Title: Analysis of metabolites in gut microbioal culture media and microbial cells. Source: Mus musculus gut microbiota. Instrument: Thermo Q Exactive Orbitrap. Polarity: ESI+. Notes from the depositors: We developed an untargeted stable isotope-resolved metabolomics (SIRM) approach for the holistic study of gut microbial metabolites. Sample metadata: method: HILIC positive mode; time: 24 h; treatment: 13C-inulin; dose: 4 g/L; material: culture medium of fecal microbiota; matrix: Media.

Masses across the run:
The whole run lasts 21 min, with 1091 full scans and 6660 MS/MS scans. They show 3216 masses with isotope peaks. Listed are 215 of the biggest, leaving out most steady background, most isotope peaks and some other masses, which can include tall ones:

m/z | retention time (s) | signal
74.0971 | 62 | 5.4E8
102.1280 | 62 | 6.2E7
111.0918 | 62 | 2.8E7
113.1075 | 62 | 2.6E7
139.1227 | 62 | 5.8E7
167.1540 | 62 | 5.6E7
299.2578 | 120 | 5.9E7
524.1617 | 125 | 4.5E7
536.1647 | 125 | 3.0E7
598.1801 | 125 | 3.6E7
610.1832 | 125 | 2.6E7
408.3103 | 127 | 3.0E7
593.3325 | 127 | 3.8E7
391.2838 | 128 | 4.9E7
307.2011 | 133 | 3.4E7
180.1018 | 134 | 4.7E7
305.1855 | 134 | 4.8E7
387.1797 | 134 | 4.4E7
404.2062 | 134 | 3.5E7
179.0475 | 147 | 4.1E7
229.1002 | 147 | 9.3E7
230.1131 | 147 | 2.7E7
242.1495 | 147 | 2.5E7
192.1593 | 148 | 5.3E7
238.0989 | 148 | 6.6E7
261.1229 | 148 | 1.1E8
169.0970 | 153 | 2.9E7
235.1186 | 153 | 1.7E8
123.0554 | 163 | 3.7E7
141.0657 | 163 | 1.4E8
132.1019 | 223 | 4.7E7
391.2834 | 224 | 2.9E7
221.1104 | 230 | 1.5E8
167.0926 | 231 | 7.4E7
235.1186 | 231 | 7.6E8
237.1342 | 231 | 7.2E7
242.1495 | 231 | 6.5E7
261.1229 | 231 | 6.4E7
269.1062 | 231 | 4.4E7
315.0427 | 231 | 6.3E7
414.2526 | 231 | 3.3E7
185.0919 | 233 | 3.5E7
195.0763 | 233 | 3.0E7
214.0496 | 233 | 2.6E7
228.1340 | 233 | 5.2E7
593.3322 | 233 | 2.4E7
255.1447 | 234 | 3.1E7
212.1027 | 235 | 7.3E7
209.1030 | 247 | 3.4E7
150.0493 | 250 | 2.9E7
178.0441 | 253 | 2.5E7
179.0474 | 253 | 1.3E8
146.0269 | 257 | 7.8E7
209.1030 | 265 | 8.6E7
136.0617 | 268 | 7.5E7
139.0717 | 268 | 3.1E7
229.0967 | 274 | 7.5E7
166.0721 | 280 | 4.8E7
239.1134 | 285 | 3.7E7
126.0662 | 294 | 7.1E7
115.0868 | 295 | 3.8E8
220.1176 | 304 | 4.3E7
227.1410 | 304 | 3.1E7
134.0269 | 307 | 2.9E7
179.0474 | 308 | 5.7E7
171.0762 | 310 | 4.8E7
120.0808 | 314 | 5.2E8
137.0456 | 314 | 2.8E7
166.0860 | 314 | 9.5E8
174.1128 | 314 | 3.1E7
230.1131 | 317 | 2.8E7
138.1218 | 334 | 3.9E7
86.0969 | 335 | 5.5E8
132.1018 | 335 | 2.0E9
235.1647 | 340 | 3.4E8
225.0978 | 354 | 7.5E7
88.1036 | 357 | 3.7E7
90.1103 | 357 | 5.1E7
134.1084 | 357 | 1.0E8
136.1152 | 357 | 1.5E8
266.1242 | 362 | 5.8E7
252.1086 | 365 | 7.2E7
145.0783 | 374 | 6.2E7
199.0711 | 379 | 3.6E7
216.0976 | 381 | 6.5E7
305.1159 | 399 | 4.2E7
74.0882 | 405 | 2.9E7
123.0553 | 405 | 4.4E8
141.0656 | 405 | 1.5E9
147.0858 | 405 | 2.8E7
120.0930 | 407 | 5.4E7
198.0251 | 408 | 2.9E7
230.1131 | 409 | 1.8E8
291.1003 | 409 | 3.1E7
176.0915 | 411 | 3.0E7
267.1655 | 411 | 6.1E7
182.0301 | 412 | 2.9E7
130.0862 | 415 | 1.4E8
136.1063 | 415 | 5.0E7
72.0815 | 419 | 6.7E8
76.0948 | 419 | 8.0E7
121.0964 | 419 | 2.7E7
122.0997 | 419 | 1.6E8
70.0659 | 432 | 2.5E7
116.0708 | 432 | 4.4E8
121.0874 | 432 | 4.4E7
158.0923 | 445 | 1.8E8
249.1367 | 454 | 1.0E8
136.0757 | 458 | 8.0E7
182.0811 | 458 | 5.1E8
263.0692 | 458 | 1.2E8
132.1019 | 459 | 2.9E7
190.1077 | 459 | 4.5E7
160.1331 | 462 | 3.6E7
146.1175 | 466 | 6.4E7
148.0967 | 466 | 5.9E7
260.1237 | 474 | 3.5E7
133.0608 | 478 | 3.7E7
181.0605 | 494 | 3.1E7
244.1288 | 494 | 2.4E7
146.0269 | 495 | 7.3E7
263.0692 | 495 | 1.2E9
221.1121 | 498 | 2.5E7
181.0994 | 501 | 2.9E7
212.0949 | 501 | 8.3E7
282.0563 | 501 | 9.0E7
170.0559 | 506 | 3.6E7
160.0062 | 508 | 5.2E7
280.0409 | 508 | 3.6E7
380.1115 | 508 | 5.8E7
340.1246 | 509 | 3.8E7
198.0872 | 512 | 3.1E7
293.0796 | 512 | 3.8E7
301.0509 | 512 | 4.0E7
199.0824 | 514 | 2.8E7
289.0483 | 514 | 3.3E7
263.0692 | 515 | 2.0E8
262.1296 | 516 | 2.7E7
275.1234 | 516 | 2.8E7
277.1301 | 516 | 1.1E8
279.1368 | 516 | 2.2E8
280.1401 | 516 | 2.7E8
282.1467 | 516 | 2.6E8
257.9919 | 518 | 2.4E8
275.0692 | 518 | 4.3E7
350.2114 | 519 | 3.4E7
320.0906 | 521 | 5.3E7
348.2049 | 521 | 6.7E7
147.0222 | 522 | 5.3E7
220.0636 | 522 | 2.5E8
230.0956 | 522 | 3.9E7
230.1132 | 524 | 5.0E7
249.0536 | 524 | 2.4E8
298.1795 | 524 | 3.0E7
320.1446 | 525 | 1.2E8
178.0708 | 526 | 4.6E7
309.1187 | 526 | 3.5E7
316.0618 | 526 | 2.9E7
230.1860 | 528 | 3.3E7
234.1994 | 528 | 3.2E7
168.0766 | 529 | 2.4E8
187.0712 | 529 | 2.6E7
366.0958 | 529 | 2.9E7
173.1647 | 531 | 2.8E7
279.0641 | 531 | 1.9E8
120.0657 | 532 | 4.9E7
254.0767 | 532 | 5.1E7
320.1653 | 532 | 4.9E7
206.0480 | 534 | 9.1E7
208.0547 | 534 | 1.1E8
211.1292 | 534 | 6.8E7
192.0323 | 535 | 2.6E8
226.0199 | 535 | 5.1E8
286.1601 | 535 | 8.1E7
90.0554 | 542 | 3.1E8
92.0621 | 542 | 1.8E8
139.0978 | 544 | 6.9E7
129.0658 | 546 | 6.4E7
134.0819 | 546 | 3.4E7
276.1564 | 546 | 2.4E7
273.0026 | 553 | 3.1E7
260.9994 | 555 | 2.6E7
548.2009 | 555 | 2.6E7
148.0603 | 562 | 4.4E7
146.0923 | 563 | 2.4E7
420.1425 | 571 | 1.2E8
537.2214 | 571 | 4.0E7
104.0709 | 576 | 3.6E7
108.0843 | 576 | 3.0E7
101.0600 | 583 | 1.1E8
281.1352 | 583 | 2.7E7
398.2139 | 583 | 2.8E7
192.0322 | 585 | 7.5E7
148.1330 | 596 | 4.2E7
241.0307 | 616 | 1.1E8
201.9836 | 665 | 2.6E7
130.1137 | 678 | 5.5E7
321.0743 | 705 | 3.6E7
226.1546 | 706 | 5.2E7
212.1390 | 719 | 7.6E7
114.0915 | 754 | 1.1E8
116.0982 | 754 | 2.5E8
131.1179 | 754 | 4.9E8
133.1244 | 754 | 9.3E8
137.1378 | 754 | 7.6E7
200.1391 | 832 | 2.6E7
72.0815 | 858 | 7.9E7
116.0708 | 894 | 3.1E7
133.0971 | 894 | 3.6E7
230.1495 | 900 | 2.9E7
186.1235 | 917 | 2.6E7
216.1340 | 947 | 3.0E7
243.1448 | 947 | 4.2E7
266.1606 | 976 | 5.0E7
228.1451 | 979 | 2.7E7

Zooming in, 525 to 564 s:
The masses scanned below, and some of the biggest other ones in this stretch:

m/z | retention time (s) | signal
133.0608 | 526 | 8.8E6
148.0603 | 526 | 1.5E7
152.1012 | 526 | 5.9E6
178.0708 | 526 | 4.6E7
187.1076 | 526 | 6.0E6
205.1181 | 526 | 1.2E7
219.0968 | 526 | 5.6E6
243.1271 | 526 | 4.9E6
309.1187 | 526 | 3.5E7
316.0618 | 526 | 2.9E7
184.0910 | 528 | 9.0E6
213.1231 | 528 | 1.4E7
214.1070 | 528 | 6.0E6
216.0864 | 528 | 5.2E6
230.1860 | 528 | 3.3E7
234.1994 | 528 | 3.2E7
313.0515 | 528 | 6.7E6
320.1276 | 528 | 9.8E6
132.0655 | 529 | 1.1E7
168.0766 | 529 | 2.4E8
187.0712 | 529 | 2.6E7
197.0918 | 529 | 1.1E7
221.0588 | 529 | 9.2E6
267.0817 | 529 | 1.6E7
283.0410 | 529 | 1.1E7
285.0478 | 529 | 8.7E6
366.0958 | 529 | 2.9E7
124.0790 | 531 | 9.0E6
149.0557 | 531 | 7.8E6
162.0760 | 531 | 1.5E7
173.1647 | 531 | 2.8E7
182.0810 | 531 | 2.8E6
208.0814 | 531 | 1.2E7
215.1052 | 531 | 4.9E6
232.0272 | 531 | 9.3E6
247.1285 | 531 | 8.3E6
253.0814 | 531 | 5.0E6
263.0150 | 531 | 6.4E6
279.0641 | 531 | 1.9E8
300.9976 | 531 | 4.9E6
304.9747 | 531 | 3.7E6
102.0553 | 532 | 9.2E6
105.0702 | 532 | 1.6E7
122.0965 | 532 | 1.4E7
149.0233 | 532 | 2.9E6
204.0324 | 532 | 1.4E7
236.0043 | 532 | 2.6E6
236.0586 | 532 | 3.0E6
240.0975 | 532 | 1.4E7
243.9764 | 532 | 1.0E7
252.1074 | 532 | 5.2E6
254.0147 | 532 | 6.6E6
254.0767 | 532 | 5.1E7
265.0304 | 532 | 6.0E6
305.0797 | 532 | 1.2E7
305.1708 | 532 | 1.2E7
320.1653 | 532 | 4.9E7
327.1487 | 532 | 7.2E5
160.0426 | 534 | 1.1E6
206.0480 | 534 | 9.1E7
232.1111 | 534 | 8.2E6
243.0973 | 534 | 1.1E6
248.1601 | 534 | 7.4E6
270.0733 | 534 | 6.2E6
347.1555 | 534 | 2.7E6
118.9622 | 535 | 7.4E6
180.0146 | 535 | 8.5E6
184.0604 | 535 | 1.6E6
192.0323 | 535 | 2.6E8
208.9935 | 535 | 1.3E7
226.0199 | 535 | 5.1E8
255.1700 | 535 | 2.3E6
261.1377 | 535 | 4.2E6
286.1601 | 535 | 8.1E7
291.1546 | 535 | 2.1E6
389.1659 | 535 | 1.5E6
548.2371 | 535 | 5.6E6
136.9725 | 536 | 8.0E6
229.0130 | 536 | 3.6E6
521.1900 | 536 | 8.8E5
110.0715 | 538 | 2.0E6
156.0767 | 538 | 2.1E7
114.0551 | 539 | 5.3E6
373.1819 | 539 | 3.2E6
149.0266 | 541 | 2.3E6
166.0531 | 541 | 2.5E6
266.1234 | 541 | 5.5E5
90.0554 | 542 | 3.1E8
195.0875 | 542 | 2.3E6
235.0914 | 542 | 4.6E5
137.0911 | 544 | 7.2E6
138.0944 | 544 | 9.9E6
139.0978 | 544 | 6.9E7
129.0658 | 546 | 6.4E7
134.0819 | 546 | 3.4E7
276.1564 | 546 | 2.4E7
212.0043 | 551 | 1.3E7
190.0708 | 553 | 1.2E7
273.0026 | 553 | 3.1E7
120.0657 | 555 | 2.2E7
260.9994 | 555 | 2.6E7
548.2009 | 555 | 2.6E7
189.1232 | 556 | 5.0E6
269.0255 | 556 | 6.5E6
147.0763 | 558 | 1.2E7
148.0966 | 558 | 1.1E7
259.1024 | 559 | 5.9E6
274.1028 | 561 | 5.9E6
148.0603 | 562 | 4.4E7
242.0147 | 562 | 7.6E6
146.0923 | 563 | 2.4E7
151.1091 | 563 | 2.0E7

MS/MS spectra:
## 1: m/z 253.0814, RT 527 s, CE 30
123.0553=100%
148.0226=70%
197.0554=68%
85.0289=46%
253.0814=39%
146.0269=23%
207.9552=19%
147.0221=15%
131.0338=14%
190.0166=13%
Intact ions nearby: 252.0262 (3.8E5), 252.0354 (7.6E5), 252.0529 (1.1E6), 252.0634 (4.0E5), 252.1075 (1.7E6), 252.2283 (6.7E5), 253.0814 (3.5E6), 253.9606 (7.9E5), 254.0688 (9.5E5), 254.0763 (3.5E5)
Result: Low-mass fragments fit 123.0553 C6H7N2O+, 85.0289 C4H5O2+.

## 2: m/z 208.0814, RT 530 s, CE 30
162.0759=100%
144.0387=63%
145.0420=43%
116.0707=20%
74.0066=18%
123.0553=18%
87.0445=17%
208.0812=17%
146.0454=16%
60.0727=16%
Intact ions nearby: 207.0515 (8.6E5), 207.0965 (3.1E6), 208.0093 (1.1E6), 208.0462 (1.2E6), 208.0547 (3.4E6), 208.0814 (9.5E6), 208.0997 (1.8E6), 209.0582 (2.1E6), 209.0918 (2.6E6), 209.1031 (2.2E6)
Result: Likely formula C7H13NO6 ([M+H]+, ion C7H14NO6+).

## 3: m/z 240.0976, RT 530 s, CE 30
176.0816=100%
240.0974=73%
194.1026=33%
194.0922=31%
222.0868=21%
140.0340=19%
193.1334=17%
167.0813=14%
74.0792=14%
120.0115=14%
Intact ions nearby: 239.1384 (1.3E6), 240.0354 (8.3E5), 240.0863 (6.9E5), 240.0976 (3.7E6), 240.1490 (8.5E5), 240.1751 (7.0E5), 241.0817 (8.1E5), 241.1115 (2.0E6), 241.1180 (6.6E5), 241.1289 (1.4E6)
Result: Assigned product ions: 194.0922 C9H12N3O2+, 176.0816 C9H10N3O+. Best ion formula, uncertain: C10H14N3O4+. (p = 0.82) The spectrum may be mixed.

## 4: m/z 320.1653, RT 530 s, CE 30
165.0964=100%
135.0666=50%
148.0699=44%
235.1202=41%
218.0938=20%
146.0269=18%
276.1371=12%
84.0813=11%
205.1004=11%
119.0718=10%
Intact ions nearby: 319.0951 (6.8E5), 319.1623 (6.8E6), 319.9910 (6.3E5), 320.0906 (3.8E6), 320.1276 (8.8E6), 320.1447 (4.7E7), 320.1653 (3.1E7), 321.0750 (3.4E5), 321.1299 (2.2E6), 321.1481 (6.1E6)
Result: Low-mass fragments fit 135.0666 C6H7N4+, 84.0813 C5H10N+. The spectrum may be mixed.

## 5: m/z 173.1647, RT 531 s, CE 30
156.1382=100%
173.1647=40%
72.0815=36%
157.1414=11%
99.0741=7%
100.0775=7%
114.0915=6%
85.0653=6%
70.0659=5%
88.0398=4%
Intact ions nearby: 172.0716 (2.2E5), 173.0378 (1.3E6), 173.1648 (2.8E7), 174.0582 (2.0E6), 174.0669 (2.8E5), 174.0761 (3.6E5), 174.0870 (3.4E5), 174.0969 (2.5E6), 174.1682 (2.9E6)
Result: Peaks explained: 156.1382 C9H18NO+, 114.0915 C6H12NO+, 85.0653 C5H9O+, 72.0815 C4H10N+, 70.0659 C4H8N+. Likely formula C9H20N2O ([M+H]+, ion C9H21N2O+). (p = 0.99)

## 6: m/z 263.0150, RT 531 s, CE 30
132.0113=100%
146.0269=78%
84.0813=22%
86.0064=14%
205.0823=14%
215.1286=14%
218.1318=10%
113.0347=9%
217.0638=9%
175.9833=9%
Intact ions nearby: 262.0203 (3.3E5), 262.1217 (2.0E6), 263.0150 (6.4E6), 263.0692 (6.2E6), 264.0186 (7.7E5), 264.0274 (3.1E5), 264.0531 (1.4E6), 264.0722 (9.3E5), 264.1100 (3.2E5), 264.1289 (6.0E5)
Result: Possibly a dimer of the ion at 132.0113. Formula candidates: C8H11N2O4S2+, score 0.91. The first would be C8H10N2O4S2 as [M+H]+. Assuming C8H11N2O4S2+: fragments: 175.9833 C5H6NO2S2+, 146.0269 C5H8NO2S+, 132.0113 C4H6NO2S+, 113.0347 C4H5N2O2+, 86.0064 C3H4NS+, 84.0813 C5H10N+. The spectrum may be mixed.

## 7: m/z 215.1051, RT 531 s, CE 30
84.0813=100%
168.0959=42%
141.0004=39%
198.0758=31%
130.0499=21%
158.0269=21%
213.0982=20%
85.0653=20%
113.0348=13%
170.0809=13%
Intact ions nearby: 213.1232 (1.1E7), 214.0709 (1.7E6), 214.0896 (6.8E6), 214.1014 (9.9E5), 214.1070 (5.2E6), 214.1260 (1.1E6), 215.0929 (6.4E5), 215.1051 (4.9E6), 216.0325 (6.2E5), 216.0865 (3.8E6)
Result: Low-mass fragments fit 85.0653 C5H9O+, 84.0813 C5H10N+.

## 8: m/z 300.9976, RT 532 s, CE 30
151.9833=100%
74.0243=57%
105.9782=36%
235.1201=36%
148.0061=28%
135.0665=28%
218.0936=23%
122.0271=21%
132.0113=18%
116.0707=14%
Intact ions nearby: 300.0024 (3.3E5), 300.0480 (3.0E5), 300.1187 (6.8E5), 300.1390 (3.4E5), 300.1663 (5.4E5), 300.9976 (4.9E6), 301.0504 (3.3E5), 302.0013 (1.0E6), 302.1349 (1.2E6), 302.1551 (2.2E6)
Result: Low-mass fragments fit 74.0243 C2H4NO2+.

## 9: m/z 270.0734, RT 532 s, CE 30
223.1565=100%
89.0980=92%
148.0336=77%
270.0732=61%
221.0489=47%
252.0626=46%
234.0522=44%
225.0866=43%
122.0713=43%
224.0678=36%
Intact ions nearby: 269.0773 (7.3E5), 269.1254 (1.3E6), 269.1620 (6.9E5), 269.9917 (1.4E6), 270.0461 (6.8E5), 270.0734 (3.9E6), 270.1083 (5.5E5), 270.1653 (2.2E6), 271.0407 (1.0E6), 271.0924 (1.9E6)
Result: Losses from the precursor: H2O to 252.0626, 2 H2O to 234.0522, CH2O2 to 224.0678. Low-mass fragments fit 122.0713 C6H8N3+. The spectrum may be mixed.

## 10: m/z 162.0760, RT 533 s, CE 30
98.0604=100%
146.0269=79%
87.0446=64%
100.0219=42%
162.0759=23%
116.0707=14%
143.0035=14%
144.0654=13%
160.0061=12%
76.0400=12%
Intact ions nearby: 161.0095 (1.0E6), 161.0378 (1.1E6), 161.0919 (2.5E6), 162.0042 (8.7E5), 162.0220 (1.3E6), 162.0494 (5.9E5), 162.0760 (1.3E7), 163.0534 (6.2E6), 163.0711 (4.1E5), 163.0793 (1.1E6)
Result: Fragment formulas: 144.0654 C6H10NO3+, 116.0707 C5H10NO2+, 98.0604 C5H8NO+, 87.0446 C4H7O2+. Likely formula C6H11NO4 ([M+H]+, ion C6H12NO4+). (p = 0.98). Likely class: Carboxylic acids and derivatives.
Possible structures for C6H11NO4 [M+H]+ (probability): 4-(carboxymethylamino)butanoic acid, O=C(O)CCCNCC(=O)O: 10% | something else: 90%

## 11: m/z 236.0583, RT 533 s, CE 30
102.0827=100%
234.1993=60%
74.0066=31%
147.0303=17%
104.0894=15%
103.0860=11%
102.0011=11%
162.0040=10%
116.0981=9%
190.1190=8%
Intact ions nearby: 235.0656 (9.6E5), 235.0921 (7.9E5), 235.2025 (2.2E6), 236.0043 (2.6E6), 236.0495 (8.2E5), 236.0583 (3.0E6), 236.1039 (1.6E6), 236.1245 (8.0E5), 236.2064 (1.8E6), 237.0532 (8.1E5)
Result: Best ion formula, uncertain: C8H14NO5S+. A better scan would help confirm this. Some main peaks are unassigned, so the spectrum may be mixed. The spectrum may be mixed.

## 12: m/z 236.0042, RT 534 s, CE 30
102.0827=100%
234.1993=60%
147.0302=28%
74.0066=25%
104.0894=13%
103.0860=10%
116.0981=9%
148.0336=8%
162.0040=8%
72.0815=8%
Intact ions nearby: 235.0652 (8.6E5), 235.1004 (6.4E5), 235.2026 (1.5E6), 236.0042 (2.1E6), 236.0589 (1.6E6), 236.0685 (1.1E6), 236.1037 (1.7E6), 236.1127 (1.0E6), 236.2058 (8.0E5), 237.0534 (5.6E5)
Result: No annotation. The spectrum may be mixed.

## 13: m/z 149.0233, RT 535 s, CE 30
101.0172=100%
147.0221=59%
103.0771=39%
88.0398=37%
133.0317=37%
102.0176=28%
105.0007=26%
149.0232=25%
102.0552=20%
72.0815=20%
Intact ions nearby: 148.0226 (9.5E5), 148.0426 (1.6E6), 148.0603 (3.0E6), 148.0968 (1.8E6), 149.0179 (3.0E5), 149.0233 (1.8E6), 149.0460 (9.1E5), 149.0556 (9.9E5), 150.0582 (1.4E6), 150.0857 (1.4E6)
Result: Best ion formula, uncertain: C8H5O3+. May be an in-source fragment. Some main peaks are unassigned, so the spectrum may be mixed. The spectrum may be mixed.

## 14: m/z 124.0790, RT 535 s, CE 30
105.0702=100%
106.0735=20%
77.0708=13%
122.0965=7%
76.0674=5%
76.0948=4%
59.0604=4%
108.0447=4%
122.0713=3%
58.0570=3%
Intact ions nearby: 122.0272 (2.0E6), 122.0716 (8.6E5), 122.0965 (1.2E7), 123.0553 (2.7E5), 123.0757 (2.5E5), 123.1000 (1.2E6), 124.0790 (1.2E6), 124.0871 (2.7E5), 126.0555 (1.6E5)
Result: No confident match or formula.

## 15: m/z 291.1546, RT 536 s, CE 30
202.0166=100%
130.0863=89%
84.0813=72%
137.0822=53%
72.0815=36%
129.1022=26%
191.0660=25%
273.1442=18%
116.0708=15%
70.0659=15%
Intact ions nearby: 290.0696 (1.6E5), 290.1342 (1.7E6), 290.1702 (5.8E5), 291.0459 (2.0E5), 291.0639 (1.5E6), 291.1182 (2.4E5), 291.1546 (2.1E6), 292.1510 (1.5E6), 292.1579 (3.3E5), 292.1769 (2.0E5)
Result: Fragments: 273.1442 C12H21N2O5+, 191.0660 C6H11N2O5+, 130.0863 C6H12NO2+, 129.1022 C6H13N2O+, 84.0813 C5H10N+, 72.0815 C4H10N+. Best ion formula, uncertain: C12H23N2O6+. (p = 0.54)

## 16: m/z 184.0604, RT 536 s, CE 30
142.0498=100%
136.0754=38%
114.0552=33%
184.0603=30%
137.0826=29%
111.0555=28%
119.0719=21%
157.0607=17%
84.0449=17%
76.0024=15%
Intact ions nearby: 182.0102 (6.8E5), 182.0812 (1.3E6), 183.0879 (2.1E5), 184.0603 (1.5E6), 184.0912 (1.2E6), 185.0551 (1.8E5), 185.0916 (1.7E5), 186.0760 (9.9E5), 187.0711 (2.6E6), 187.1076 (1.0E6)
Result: Fragments: 142.0498 C6H8NO3+, 114.0552 C5H8NO2+, 84.0449 C4H6NO+, 76.0024 CH2NO3+. Best ion formula, uncertain: C8H10NO4+.

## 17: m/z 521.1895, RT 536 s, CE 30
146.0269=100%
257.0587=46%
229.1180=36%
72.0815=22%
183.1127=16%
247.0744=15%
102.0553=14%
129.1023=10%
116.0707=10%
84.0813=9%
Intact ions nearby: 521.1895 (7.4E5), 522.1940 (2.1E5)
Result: Low-mass fragments fit 129.1023 C6H13N2O+, 116.0707 C5H10NO2+, 102.0553 C4H8NO2+, 84.0813 C5H10N+, 72.0815 C4H10N+.

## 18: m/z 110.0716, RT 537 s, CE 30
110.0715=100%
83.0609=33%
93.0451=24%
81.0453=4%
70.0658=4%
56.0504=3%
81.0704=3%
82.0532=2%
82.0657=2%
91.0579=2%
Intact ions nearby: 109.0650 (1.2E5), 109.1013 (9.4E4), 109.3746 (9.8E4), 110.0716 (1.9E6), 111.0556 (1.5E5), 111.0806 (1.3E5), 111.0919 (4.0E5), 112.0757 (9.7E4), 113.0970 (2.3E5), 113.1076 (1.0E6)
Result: Assigned product ions: 93.0451 C5H5N2+, 83.0609 C4H7N2+. Likely formula C5H7N3 ([M+H]+, ion C5H8N3+). (p = 0.88).
Possible structures for C5H7N3 [M+H]+ (probability): 2-(1H-imidazol-5-yl)ethenamine, NC=Cc1cnc[nH]1: 7% | 3,4-diaminopyridine, N=c1cc[nH]cc1N: 4% | something else: 89%

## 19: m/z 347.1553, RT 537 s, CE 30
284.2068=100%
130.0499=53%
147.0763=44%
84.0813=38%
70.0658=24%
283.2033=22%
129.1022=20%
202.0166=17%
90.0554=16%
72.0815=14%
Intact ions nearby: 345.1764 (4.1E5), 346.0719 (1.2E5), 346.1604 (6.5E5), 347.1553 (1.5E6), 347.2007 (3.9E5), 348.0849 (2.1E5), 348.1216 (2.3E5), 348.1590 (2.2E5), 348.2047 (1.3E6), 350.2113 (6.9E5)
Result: Low-mass fragments fit 147.0763 C5H11N2O3+, 130.0499 C5H8NO3+, 129.1022 C6H13N2O+, 84.0813 C5H10N+, 70.0658 C4H8N+.

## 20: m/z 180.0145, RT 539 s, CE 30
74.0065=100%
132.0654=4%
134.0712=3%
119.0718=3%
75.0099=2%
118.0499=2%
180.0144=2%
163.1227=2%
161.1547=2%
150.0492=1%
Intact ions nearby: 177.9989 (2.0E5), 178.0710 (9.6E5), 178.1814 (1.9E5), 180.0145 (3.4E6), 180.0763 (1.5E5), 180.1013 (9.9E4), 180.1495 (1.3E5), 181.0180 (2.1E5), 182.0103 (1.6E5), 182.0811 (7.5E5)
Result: Formula candidates: C5H10NO2S2+, score 0.40.

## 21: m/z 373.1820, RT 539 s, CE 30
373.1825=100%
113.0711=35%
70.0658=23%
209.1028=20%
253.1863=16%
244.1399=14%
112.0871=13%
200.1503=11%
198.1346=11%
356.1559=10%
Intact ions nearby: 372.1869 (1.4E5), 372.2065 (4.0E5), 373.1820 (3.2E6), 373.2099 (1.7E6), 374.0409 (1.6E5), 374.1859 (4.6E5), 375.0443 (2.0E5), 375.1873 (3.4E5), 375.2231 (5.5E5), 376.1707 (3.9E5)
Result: Formula candidates: C14H25N6O6+, score 0.26. Losses from the precursor: NH3 to 356.1559, C5H7NO3 to 244.1399. Low-mass fragments fit 113.0711 C5H9N2O+, 112.0871 C5H10N3+, 70.0658 C4H8N+.

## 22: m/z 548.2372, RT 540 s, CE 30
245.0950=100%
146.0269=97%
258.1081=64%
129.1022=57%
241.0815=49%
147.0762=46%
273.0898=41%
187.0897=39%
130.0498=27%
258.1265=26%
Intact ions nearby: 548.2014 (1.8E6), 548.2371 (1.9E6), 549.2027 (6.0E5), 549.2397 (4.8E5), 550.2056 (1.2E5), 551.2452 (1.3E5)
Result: Low-mass fragments fit 147.0762 C5H11N2O3+, 130.0498 C5H8NO3+, 129.1022 C6H13N2O+.

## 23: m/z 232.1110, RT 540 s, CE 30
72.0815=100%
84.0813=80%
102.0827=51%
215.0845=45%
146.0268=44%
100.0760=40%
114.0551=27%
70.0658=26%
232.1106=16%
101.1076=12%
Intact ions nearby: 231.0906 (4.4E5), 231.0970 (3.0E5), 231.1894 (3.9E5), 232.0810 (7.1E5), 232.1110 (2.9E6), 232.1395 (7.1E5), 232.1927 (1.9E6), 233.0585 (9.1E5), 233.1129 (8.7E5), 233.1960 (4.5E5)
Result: Losses from the precursor: NH3 to 215.0845. Low-mass fragments fit 114.0551 C5H8NO2+, 100.0760 C5H10NO+, 84.0813 C5H10N+, 72.0815 C4H10N+, 70.0658 C4H8N+. The spectrum may be mixed.

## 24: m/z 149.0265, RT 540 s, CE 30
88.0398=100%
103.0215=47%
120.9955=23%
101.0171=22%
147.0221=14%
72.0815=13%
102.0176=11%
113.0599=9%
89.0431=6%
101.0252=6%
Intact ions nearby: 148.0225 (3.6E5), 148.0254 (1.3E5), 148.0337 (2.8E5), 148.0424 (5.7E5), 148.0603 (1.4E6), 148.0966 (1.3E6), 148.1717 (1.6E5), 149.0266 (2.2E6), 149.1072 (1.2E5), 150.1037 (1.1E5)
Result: Assigned product ions: 120.9955 C3H5O3S+, 103.0215 C4H7OS+. Likely formula C5H8O3S ([M+H]+, ion C5H9O3S+). Some main peaks are unassigned, so the spectrum may be mixed.

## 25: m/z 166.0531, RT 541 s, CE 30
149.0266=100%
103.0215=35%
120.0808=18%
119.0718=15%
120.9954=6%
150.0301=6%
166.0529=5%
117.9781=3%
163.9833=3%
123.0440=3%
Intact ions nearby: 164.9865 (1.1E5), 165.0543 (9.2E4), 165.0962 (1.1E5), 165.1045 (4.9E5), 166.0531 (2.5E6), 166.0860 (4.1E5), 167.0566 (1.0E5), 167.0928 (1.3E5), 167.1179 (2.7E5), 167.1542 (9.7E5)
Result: Appears at about the same time as scan 24, and the two masses fit one molecule, C5H8O3S, as [M+H]+ there and [M+NH4]+ here. That would make the ion C5H12NO3S+.

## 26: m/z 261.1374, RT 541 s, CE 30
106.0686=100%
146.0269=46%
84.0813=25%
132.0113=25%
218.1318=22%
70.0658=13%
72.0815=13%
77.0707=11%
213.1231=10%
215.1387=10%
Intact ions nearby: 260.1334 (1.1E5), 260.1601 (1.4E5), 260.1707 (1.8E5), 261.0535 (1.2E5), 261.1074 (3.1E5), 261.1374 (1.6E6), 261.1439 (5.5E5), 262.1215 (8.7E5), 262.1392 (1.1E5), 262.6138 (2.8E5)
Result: Formula candidates: C10H21N4O2S+, score 0.78. The first would be C10H20N4O2S as [M+H]+. Assuming C10H21N4O2S+: peaks explained: 146.0269 C5H8NO2S+, 106.0686 C4H12NS+, 84.0813 C5H10N+. Losses from the precursor: HNCO to 218.1318.

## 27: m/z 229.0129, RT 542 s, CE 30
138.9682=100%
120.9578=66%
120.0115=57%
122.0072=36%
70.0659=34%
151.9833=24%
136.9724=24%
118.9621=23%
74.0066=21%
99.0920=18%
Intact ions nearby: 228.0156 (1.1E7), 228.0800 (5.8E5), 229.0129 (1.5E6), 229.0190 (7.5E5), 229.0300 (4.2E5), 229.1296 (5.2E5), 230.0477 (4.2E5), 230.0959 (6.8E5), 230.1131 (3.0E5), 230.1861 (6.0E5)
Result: No annotation. The spectrum may be mixed.

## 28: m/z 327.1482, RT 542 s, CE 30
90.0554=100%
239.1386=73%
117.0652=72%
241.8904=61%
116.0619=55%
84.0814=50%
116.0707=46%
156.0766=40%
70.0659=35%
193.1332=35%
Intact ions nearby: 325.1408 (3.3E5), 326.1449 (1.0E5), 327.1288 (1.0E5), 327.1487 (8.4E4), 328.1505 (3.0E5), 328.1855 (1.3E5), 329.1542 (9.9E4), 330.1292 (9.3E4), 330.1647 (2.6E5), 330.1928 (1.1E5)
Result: Low-mass fragments fit 156.0766 C6H10N3O2+, 116.0707 C5H10NO2+, 90.0554 C3H8NO2+, 84.0814 C5H10N+. The spectrum may be mixed.

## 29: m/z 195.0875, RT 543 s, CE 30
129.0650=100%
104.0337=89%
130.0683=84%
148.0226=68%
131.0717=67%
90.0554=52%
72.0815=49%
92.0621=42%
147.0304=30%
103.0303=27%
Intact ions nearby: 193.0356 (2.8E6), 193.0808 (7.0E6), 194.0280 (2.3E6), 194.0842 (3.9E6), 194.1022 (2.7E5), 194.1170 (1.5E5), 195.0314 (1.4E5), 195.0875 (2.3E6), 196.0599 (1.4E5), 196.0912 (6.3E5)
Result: Losses from the precursor: CH2O2 + H2O to 131.0717. Low-mass fragments fit 90.0554 C3H8NO2+, 72.0815 C4H10N+.

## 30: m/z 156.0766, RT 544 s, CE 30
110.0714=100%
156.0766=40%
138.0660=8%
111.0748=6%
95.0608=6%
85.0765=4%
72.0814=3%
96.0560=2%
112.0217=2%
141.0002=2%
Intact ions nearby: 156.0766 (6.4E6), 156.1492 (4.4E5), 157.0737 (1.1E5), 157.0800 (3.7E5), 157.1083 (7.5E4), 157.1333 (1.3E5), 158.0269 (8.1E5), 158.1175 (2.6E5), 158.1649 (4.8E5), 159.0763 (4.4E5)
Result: Ion formula C6H10N3O2+; adduct and structure open. (p = 1.00)

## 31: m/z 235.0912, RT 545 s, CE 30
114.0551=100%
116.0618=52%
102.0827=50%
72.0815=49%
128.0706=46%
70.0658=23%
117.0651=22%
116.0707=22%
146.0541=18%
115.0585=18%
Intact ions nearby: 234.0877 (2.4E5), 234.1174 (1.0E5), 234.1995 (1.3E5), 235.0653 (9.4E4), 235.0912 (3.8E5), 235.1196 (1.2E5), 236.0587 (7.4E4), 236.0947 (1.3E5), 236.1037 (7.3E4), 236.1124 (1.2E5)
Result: Low-mass fragments fit 128.0706 C6H10NO2+, 116.0707 C5H10NO2+, 114.0551 C5H8NO2+, 72.0815 C4H10N+, 70.0658 C4H8N+.

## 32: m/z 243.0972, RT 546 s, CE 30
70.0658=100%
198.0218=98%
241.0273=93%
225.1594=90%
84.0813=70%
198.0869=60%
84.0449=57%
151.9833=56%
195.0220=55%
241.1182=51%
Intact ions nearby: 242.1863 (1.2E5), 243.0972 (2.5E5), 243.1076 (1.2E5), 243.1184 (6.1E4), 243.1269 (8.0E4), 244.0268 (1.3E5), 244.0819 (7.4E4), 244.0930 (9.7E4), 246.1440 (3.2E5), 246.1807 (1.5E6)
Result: Assigned product ions: 84.0813 C5H10N+, 84.0449 C4H6NO+, 70.0658 C4H8N+. Best ion formula, uncertain: C10H15N2O5+. The spectrum may be mixed.

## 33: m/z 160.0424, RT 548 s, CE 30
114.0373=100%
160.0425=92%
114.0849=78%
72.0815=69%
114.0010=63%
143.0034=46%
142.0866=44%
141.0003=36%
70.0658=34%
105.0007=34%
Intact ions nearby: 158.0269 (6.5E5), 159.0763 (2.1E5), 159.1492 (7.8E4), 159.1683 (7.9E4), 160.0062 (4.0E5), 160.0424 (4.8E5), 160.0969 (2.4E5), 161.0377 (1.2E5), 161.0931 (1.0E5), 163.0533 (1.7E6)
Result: Fragments: 114.0373 C5H8NS+, 114.0010 C4H4NOS+, 72.0815 C4H10N+, 70.0658 C4H8N+. Ion formula C6H10NO2S+; adduct and structure open. May be an in-source fragment. (p = 0.98)

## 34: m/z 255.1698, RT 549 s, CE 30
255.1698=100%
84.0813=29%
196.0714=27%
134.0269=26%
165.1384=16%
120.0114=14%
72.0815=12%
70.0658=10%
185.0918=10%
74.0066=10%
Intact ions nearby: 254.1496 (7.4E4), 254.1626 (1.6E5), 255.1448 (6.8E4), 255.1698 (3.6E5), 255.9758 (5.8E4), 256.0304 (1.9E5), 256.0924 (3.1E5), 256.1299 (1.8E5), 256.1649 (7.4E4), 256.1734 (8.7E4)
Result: Low-mass fragments fit 165.1384 C10H17N2+, 84.0813 C5H10N+, 72.0815 C4H10N+, 70.0658 C4H8N+.

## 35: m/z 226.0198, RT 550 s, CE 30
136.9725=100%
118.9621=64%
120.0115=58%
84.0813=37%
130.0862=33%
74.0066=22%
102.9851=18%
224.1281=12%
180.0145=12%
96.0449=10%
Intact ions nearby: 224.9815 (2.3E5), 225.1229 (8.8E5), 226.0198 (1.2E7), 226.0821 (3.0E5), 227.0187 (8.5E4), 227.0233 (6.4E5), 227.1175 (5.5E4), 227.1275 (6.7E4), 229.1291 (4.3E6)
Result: Likely formula C6H11NO4S2 ([M+H]+, ion C6H12NO4S2+). This spectrum alone may not be enough to confirm it. (p = 0.70).
Possible structures for C6H11NO4S2 [M+H]+ (probability): 2-amino-3-(2-carboxyethyldisulfanyl)propanoic acid, NC(CSSCCC(=O)O)C(=O)O (in silico): 15% | 2-amino-3-(1-carboxyethyldisulfanyl)propanoic acid, CC(SSCC(N)C(=O)O)C(=O)O: 3% | something else: 82%

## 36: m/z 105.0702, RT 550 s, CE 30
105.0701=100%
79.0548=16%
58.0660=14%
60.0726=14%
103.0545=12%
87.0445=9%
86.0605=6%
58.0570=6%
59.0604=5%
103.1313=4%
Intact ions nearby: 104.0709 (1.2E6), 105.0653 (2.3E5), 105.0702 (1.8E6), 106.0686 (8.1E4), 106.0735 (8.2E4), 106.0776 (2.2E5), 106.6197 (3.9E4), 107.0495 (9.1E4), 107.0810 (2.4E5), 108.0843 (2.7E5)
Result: Best ion formula, uncertain: C8H9+.

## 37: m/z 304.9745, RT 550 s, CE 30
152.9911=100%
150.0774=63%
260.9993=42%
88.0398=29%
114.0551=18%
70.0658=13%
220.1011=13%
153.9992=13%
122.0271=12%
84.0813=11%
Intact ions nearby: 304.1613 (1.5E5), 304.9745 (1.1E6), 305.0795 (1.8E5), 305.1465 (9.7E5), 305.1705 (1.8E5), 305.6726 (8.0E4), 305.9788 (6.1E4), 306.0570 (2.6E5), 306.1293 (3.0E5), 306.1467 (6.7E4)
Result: Possibly a dimer of the ion at 152.9911. Low-mass fragments fit 88.0398 C3H6NO2+, 84.0813 C5H10N+, 70.0658 C4H8N+. The spectrum may be mixed.

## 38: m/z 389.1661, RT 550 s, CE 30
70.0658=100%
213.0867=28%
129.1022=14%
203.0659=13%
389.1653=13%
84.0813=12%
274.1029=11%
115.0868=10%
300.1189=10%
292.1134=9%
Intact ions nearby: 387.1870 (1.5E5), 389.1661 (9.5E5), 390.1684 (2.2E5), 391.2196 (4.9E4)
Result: Assigned ions: 213.0867 C9H13N2O4+, 203.0659 C7H11N2O5+, 129.1022 C6H13N2O+, 70.0658 C4H8N+. Likely formula C15H24N4O8 ([M+H]+, ion C15H25N4O8+). (p = 0.99).
Possible structures for C15H24N4O8 [M+H]+ (probability): CC(NC(=O)C(CO)NC(=O)C(CC(=O)O)NC(=O)C1CCCN1)C(=O)O (in silico): 12% | something else: 88%

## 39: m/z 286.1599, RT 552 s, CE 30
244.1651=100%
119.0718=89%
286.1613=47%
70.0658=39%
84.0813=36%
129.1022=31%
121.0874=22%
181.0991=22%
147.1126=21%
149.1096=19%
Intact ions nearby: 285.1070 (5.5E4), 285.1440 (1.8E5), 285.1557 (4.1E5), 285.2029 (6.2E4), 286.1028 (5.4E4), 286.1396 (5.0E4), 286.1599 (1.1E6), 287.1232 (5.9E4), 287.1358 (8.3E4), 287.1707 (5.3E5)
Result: Low-mass fragments fit 147.1126 C6H15N2O2+, 129.1022 C6H13N2O+, 84.0813 C5H10N+, 70.0658 C4H8N+.

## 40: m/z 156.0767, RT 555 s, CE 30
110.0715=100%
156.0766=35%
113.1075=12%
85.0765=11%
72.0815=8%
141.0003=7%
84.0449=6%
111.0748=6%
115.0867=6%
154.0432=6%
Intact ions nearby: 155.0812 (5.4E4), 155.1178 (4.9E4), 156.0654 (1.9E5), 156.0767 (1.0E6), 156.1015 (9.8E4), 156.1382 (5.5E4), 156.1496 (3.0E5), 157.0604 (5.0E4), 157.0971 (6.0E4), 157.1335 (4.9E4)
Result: Fragment formulas: 110.0715 C5H8N3+, 85.0765 C4H9N2+. Likely histidine, NC(Cc1c[nH]cn1)C(=O)O (C6H9N3O2, [M+H]+). (p = 0.85).
Possible structures for C6H9N3O2 [M+H]+ (probability): histidine, NC(Cc1c[nH]cn1)C(=O)O: 85% | something else: 15%

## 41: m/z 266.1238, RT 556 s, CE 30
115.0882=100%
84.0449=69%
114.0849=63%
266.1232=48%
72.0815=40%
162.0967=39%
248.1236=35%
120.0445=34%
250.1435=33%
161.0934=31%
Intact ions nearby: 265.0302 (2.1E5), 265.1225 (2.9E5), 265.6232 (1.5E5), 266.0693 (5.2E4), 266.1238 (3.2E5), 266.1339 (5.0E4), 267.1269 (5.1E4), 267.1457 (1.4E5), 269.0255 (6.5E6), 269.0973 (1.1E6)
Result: Low-mass fragments fit 84.0449 C4H6NO+, 72.0815 C4H10N+.

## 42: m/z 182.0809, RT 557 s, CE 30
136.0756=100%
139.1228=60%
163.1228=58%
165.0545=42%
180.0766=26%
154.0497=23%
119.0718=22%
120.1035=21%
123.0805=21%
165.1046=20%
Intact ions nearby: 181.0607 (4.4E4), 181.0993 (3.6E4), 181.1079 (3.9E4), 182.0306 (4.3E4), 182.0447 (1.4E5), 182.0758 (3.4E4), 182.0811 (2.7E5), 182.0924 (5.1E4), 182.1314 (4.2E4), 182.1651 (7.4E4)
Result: Assigned ions: 165.0545 C9H9O3+, 154.0497 C7H8NO3+, 136.0756 C8H10NO+, 123.0805 C8H11O+. Likely formula C9H11NO3 ([M+H]+, ion C9H12NO3+). The spectrum may be mixed.

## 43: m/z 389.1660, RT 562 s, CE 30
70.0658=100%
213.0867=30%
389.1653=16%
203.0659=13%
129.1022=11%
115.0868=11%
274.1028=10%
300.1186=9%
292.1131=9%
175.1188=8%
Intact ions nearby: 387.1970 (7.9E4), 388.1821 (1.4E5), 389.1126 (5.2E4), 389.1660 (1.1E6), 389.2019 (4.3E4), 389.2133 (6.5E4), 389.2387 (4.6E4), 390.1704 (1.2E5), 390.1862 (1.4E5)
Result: Peaks explained: 213.0867 C9H13N2O4+, 203.0659 C7H11N2O5+, 129.1022 C6H13N2O+, 70.0658 C4H8N+. Likely formula C15H24N4O8 ([M+H]+, ion C15H25N4O8+). (p = 0.98).
Possible structures for C15H24N4O8 [M+H]+ (probability): CC(NC(=O)C(CO)NC(=O)C(CC(=O)O)NC(=O)C1CCCN1)C(=O)O (in silico): 12% | something else: 88%

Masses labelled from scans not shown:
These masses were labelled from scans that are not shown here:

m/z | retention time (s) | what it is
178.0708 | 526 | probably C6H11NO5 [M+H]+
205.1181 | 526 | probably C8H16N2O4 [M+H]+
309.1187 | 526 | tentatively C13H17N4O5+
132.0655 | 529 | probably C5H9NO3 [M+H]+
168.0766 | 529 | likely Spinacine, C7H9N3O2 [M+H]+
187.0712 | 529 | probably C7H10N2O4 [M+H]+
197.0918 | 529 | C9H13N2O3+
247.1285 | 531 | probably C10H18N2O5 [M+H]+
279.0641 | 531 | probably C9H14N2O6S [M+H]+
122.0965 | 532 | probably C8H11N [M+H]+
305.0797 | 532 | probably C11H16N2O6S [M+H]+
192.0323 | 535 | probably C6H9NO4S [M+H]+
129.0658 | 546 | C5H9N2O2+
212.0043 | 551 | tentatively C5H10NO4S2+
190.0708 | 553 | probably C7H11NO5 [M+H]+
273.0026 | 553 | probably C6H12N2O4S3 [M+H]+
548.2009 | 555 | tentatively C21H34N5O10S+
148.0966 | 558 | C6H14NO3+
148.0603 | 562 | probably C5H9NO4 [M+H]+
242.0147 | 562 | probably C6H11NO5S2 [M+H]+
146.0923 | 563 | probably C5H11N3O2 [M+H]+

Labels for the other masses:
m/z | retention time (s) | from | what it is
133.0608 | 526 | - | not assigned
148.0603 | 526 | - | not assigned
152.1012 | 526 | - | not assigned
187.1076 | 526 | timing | probably [M+H-H2O]+ of the molecule that gives 205.1181 (C8H16N2O4)
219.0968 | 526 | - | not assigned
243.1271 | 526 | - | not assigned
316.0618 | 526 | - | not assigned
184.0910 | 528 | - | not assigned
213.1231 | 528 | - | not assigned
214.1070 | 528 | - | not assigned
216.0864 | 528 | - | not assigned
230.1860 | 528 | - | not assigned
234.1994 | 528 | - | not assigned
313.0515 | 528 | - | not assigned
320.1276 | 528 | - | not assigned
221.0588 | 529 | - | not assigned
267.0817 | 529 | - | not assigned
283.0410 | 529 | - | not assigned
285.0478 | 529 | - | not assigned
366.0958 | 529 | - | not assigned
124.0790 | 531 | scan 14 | not assigned
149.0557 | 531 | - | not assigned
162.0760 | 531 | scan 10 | probably C6H11NO4 [M+H]+
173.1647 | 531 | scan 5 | probably C9H20N2O [M+H]+
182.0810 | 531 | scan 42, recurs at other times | probably C9H11NO3 [M+H]+ (the spectrum may be mixed) (perhaps background, or a peak's tail)
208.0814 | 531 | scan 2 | probably C7H13NO6 [M+H]+
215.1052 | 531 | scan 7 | not assigned
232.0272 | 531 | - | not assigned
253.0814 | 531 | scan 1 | not assigned
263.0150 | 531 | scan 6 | not assigned
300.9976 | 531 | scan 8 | not assigned
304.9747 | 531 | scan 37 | not assigned
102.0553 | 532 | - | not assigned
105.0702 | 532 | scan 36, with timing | probably [M+H-NH3]+ of the molecule that gives 122.0965 (C8H11N)
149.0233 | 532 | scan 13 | tentatively C8H5O3+ (the spectrum may be mixed)
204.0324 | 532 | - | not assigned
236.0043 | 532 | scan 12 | not assigned
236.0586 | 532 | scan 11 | tentatively C8H14NO5S+ (the spectrum may be mixed)
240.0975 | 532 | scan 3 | tentatively C10H14N3O4+ (the spectrum may be mixed)
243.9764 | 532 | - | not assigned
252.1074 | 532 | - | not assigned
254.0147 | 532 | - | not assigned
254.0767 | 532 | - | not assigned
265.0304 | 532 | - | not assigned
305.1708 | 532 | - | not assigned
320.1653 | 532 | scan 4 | not assigned
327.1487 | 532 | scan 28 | not assigned
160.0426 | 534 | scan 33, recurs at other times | C6H10NO2S+ (perhaps background, or a peak's tail)
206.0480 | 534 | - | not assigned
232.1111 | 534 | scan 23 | not assigned
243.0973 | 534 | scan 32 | tentatively C10H15N2O5+ (the spectrum may be mixed)
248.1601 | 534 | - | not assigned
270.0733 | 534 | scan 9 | not assigned
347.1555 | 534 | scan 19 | not assigned
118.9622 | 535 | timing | probably an in-source fragment of the molecule that gives 226.0199 (C6H11NO4S2)
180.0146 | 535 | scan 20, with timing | probably an in-source fragment of the molecule that gives 226.0199 (C6H11NO4S2)
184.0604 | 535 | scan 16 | tentatively C8H10NO4+
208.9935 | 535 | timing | probably [M+H-NH3]+ of the molecule that gives 226.0199 (C6H11NO4S2)
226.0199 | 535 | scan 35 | probably C6H11NO4S2 [M+H]+
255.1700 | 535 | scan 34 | not assigned
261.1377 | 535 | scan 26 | not assigned
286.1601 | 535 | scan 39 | not assigned
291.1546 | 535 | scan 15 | tentatively C12H23N2O6+
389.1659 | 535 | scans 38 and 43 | probably C15H24N4O8 [M+H]+
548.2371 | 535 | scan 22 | not assigned
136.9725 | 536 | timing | probably an in-source fragment of the molecule that gives 226.0199 (C6H11NO4S2)
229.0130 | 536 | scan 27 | not assigned
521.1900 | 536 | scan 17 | not assigned
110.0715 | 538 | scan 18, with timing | C5H8N3+, probably an in-source fragment of the molecule that gives 156.0767 (likely histidine)
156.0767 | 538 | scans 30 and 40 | likely histidine, C6H9N3O2 [M+H]+
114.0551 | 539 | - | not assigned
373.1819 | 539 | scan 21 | not assigned
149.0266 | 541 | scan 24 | probably C5H8O3S [M+H]+ (the spectrum may be mixed)
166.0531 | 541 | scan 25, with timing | probably [M+NH4]+ of the molecule that gives 149.0266 (C5H8O3S)
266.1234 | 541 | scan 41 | not assigned
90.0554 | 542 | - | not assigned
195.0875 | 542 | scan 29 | not assigned
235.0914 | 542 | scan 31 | not assigned
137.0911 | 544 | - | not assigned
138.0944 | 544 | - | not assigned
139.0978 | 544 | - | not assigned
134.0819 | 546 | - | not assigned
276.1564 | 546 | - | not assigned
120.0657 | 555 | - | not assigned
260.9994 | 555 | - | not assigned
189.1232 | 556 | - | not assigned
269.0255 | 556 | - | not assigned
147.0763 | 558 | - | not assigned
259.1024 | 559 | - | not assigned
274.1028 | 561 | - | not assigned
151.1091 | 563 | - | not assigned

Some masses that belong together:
- At 526 s, 2 masses probably come from one molecule, C8H16N2O4: 205.1181 [M+H]+ and 187.1076 [M+H-H2O]+.
- At 532 s, 2 masses probably come from one molecule, C8H11N: 122.0965 [M+H]+ and 105.0702 [M+H-NH3]+.
- At 535 s, 5 masses probably come from one molecule, C6H11NO4S2: 226.0199 [M+H]+, 208.9935 [M+H-NH3]+, 118.9622 fragment, 136.9725 fragment and 180.0146 fragment.
- At 538 s, 2 masses probably come from one molecule, likely histidine (C6H9N3O2): 156.0767 [M+H]+ and 110.0715 fragment.
- At 541 s, 2 masses probably come from one molecule, C5H8O3S: 149.0266 [M+H]+ and 166.0531 [M+NH4]+.